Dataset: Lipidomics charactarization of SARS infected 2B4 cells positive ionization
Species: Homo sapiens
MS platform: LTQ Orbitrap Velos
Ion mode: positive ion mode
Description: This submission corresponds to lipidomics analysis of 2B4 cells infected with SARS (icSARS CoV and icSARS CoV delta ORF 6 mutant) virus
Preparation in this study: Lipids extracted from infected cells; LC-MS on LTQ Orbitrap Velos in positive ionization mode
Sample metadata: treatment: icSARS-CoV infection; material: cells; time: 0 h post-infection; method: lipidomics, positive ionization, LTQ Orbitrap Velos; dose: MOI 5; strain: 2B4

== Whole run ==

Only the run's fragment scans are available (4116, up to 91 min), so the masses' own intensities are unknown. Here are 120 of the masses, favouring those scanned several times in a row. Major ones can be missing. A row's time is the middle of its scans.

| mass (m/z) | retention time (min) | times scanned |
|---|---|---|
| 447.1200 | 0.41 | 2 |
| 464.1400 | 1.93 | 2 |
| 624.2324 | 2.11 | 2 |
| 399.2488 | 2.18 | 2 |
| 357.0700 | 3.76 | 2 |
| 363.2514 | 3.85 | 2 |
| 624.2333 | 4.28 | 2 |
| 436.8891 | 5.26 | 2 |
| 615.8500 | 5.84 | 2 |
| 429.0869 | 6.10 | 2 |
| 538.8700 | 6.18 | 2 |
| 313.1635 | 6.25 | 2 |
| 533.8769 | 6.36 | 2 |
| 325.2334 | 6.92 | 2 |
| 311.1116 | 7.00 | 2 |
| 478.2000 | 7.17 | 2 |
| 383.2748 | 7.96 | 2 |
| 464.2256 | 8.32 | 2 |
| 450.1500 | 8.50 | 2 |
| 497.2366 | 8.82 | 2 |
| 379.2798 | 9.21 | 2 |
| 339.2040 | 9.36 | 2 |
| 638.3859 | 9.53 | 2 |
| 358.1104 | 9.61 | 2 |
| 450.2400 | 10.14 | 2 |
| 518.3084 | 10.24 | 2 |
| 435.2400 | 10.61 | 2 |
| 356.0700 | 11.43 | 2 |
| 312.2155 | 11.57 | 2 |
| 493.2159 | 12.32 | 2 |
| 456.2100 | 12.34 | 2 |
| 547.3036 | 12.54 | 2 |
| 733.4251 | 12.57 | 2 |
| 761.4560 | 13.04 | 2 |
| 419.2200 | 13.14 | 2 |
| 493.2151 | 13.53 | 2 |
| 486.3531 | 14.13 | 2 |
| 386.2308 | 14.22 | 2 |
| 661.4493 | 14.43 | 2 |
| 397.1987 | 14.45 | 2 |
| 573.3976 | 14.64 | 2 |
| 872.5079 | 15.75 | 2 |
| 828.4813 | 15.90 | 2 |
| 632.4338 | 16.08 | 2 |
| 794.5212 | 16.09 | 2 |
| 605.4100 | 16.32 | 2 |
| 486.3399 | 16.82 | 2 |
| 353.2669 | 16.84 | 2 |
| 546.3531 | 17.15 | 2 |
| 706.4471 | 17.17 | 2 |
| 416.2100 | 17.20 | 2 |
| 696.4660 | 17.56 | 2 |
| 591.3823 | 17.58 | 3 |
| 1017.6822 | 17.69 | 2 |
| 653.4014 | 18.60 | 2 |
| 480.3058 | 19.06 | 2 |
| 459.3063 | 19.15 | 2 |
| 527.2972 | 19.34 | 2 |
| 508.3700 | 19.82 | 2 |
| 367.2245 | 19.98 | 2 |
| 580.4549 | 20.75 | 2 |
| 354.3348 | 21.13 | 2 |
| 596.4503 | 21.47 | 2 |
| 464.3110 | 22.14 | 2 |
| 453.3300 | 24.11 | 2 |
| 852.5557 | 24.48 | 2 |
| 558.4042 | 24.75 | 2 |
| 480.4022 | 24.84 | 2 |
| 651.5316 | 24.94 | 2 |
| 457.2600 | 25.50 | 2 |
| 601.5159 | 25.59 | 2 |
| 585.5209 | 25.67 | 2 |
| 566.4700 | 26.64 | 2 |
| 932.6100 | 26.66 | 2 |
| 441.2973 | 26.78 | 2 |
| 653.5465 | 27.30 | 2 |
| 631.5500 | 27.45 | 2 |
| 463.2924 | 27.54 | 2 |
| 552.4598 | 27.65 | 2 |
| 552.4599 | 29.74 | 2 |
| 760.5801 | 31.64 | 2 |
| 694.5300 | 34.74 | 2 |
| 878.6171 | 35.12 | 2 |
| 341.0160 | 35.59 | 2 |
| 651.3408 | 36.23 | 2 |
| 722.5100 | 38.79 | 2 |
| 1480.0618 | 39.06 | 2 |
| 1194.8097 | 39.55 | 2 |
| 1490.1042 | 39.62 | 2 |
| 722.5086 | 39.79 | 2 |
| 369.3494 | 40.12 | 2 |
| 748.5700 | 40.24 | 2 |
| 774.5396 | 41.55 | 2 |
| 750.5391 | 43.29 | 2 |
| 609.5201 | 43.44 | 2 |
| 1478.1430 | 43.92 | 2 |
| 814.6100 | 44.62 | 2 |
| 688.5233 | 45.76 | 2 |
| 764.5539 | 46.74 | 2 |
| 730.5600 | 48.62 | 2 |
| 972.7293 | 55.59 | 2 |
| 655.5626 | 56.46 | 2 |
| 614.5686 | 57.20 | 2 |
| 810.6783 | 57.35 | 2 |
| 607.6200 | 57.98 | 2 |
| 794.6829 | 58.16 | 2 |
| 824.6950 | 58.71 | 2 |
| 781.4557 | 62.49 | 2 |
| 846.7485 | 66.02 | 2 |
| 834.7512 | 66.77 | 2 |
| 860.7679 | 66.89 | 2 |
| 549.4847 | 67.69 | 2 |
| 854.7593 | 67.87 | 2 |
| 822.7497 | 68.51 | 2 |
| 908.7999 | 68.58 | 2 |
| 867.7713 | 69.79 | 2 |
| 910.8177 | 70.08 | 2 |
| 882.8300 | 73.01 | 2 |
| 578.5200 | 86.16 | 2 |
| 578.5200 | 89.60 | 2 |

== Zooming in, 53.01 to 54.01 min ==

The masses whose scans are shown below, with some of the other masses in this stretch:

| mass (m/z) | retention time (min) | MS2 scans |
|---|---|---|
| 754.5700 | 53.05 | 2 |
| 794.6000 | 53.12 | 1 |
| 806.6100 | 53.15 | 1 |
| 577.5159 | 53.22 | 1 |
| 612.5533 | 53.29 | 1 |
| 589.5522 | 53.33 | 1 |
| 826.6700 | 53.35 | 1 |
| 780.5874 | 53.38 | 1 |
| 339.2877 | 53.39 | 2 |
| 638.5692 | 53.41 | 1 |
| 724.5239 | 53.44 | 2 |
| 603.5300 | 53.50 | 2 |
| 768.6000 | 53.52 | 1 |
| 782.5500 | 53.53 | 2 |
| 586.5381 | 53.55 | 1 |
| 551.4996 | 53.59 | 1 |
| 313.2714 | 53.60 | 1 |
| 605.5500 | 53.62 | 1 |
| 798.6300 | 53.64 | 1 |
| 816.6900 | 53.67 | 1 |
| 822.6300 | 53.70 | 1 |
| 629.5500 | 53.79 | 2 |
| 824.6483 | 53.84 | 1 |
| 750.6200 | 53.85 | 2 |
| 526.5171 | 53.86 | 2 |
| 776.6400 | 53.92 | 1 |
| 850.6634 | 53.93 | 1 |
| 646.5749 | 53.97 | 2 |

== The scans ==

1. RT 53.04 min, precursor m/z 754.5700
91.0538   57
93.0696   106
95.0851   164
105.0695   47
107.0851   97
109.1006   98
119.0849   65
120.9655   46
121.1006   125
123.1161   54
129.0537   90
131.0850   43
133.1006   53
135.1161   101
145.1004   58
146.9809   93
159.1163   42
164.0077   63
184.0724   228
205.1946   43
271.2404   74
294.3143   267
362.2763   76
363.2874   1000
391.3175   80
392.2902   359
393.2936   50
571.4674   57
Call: Composition C43H81NO7P+; not identified further. (p = 1.00). Class: Glycerophospholipids.
Peak assignments:
91.0538 C7H7+
93.0696 C7H9+
95.0851 C7H11+
105.0695 C8H9+
107.0851 C8H11+
109.1006 C8H13+
119.0849 C9H11+
121.1006 C9H13+
123.1161 C9H15+
129.0537 C6H9O3+
131.0850 C10H11+
133.1006 C10H13+
135.1161 C10H15+
145.1004 C11H13+
159.1163 C12H15+
184.0724 C5H15NO4P+
205.1946 C15H25+
271.2404 C20H31+
294.3143 C20H40N+
363.2874 C23H39O3+
391.3175 C25H43O3+
392.2902 C20H43NO4P+
571.4674 C37H63O4+

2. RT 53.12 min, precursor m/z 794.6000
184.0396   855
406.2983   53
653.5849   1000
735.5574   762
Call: Best ion formula, uncertain: C46H85NO7P+.

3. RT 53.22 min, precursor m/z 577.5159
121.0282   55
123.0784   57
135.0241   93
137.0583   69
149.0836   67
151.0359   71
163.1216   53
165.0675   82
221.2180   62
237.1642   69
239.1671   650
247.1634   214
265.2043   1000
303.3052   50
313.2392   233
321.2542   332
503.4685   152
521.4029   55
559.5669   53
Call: Best ion formula, uncertain: C37H69O4+. This scan alone may not settle the call.

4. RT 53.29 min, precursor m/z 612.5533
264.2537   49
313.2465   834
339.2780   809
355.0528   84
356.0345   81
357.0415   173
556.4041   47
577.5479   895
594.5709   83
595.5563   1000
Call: Composition C37H74NO5+; not identified further. This scan alone may not settle the call.

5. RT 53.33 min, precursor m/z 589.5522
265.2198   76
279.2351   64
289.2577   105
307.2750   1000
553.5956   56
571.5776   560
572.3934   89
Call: Composition C39H73O3+; not identified further. This scan alone may not settle the call. Some main peaks are unassigned, so the spectrum may be mixed.

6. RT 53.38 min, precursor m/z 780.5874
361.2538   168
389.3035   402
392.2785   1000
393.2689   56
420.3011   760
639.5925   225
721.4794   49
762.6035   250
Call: Best ion formula, uncertain: C45H83NO7P+. This scan alone may not settle the call. (p = 0.88).
Peak assignments:
389.3035 C25H41O3+
392.2785 C23H38NO4+

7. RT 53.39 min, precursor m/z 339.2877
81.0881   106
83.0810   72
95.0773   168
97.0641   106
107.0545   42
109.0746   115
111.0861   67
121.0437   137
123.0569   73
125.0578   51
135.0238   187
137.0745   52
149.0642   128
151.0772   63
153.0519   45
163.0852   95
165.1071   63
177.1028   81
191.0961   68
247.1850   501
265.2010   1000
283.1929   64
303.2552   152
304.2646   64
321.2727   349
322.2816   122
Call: Composition C21H39O3+; not identified further. This scan alone may not settle the call. Some main peaks are unassigned, so the spectrum may be mixed.

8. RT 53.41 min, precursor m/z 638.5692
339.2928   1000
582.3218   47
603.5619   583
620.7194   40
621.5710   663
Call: Best ion formula, uncertain: C39H76NO5+.

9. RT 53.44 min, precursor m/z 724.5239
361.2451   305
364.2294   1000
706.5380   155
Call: Composition C41H75NO7P+; not identified further. This scan alone may not settle the call. (p = 0.97)

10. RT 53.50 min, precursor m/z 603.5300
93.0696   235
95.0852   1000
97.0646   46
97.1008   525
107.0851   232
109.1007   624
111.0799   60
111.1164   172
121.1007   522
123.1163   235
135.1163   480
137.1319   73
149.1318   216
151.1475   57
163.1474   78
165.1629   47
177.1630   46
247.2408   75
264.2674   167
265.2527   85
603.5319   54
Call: Likely formula C39H72O5 ([M+H-H2O]+, ion C39H71O4+). (p = 0.95). Class: Glycerolipids.
Peak assignments:
93.0696 C7H9+
95.0852 C7H11+
97.0646 C6H9O+
97.1008 C7H13+
107.0851 C8H11+
109.1007 C8H13+
111.0799 C7H11O+
111.1164 C8H15+
121.1007 C9H13+
123.1163 C9H15+
135.1163 C10H15+
137.1319 C10H17+
149.1318 C11H17+
151.1475 C11H19+
163.1474 C12H19+
165.1629 C12H21+
177.1630 C13H21+
247.2408 C18H31+
265.2527 C18H33O+
603.5319 C39H71O4+ (precursor)

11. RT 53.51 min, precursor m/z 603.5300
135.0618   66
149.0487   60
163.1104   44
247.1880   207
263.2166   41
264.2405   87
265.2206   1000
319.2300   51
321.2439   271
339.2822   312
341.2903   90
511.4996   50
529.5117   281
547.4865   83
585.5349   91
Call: Best ion formula, uncertain: C39H71O4+. This scan alone may not settle the call.

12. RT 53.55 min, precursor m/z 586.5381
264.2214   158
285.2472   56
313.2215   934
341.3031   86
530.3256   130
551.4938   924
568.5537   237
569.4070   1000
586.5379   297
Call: Best ion formula, uncertain: C35H72NO5+. This scan alone may not settle the call. Some main peaks are unassigned, so the spectrum may be mixed.

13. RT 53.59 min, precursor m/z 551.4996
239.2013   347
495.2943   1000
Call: Best ion formula, uncertain: C35H67O4+. This scan alone may not settle the call.

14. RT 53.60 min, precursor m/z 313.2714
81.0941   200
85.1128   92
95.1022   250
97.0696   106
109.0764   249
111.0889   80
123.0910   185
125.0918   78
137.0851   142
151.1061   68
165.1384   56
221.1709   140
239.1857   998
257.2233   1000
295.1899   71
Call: Best ion formula, uncertain: C19H37O3+. This scan alone may not settle the call. Some main peaks are unassigned, so the spectrum may be mixed.

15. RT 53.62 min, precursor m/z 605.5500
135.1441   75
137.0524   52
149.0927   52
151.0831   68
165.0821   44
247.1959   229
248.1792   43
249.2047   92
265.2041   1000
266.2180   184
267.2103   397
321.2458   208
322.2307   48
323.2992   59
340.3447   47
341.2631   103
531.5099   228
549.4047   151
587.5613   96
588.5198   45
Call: Best ion formula, uncertain: C39H73O4+. This scan alone may not settle the call.

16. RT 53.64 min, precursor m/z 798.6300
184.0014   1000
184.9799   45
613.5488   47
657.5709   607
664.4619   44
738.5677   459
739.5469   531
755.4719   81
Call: Best ion formula, uncertain: C46H89NO7P+. This scan alone may not settle the call.

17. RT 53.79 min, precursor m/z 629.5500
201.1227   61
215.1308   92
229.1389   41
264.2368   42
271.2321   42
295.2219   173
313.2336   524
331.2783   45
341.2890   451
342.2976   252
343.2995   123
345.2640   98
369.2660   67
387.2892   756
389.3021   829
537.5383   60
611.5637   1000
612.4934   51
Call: Composition C41H73O4+; not identified further. This scan alone may not settle the call. Some main peaks are unassigned, so the spectrum may be mixed.

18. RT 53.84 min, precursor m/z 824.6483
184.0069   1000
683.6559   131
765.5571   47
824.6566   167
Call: Likely the lipid PC O-40:4 (C48H90NO7P, [M+H]+). This scan alone may not settle the call. (p = 0.78)

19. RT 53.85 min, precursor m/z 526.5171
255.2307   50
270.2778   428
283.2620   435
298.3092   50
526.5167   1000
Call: Best ion formula, uncertain: C33H68NO3+. This scan alone may not settle the call. (p = 0.72).
Peak assignments:
255.2307 C16H31O2+
270.2778 C17H36NO+
283.2620 C18H35O2+
298.3092 C19H40NO+
526.5167 C33H68NO3+ (precursor)

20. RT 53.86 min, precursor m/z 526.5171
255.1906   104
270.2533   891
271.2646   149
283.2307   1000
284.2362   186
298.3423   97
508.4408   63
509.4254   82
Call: Best ion formula, uncertain: C33H68NO3+. This scan alone may not settle the call.

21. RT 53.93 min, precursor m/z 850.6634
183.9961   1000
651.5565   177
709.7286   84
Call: Best ion formula, uncertain: C50H93NO7P+. This scan alone may not settle the call.

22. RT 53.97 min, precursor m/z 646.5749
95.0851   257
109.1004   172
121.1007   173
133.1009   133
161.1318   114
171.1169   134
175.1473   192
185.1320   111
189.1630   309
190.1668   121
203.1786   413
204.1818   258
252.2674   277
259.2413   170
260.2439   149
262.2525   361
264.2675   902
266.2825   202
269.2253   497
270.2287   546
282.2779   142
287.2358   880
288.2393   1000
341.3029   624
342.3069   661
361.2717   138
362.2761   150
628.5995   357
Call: Best ion formula, uncertain: C41H76NO4+. (p = 0.71).
Peak assignments:
95.0851 C7H11+
109.1004 C8H13+
121.1007 C9H13+
133.1009 C10H13+
161.1318 C12H17+
171.1169 C13H15+
175.1473 C13H19+
185.1320 C14H17+
189.1630 C14H21+
203.1786 C15H23+
252.2674 C17H34N+
259.2413 C19H31+
262.2525 C18H32N+
264.2675 C18H34N+
266.2825 C18H36N+
269.2253 C20H29+
282.2779 C18H36NO+
287.2358 C20H31O+
341.3029 C21H41O3+
361.2717 C23H37O3+

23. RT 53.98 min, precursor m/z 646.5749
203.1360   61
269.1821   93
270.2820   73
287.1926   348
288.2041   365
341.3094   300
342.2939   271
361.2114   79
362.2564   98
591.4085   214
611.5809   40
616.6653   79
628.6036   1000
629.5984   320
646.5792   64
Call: Best ion formula, uncertain: C41H76NO4+. This scan alone may not settle the call. Some main peaks are unassigned, so the spectrum may be mixed.

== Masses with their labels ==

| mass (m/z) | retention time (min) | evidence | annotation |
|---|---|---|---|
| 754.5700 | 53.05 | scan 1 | C43H81NO7P+ |
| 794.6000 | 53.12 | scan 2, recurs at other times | tentatively C46H85NO7P+ (perhaps background, or a peak's tail) |
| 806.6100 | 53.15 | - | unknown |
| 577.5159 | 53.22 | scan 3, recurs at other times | tentatively C37H69O4+ (perhaps background, or a peak's tail) |
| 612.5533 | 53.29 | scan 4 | probably C37H74NO5+ |
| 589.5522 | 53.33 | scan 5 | probably C39H73O3+ (the spectrum may be mixed) |
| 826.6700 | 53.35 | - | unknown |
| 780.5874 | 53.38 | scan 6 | tentatively C45H83NO7P+ |
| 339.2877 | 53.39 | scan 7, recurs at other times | probably C21H39O3+ (the spectrum may be mixed) (perhaps background, or a peak's tail) |
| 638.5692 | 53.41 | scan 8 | tentatively C39H76NO5+ |
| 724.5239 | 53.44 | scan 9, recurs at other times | probably C41H75NO7P+ (perhaps background, or a peak's tail) |
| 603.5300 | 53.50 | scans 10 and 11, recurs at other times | probably C39H72O5 [M+H-H2O]+ (perhaps background, or a peak's tail) |
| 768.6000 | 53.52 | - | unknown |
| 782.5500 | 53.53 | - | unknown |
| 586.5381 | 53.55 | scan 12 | tentatively C35H72NO5+ (the spectrum may be mixed) |
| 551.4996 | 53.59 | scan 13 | tentatively C35H67O4+ |
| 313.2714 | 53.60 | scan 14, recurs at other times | tentatively C19H37O3+ (the spectrum may be mixed) (perhaps background, or a peak's tail) |
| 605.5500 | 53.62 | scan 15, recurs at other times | tentatively C39H73O4+ (perhaps background, or a peak's tail) |
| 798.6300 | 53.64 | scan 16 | tentatively C46H89NO7P+ |
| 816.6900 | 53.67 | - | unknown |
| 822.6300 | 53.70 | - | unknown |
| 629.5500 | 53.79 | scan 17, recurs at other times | probably C41H73O4+ (the spectrum may be mixed) (perhaps background, or a peak's tail) |
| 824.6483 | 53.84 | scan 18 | likely PC O-40:4, C48H90NO7P [M+H]+ |
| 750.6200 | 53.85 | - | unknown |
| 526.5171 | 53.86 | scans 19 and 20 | tentatively C33H68NO3+ |
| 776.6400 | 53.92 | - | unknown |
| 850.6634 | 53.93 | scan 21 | tentatively C50H93NO7P+ |
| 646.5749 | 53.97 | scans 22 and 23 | tentatively C41H76NO4+ |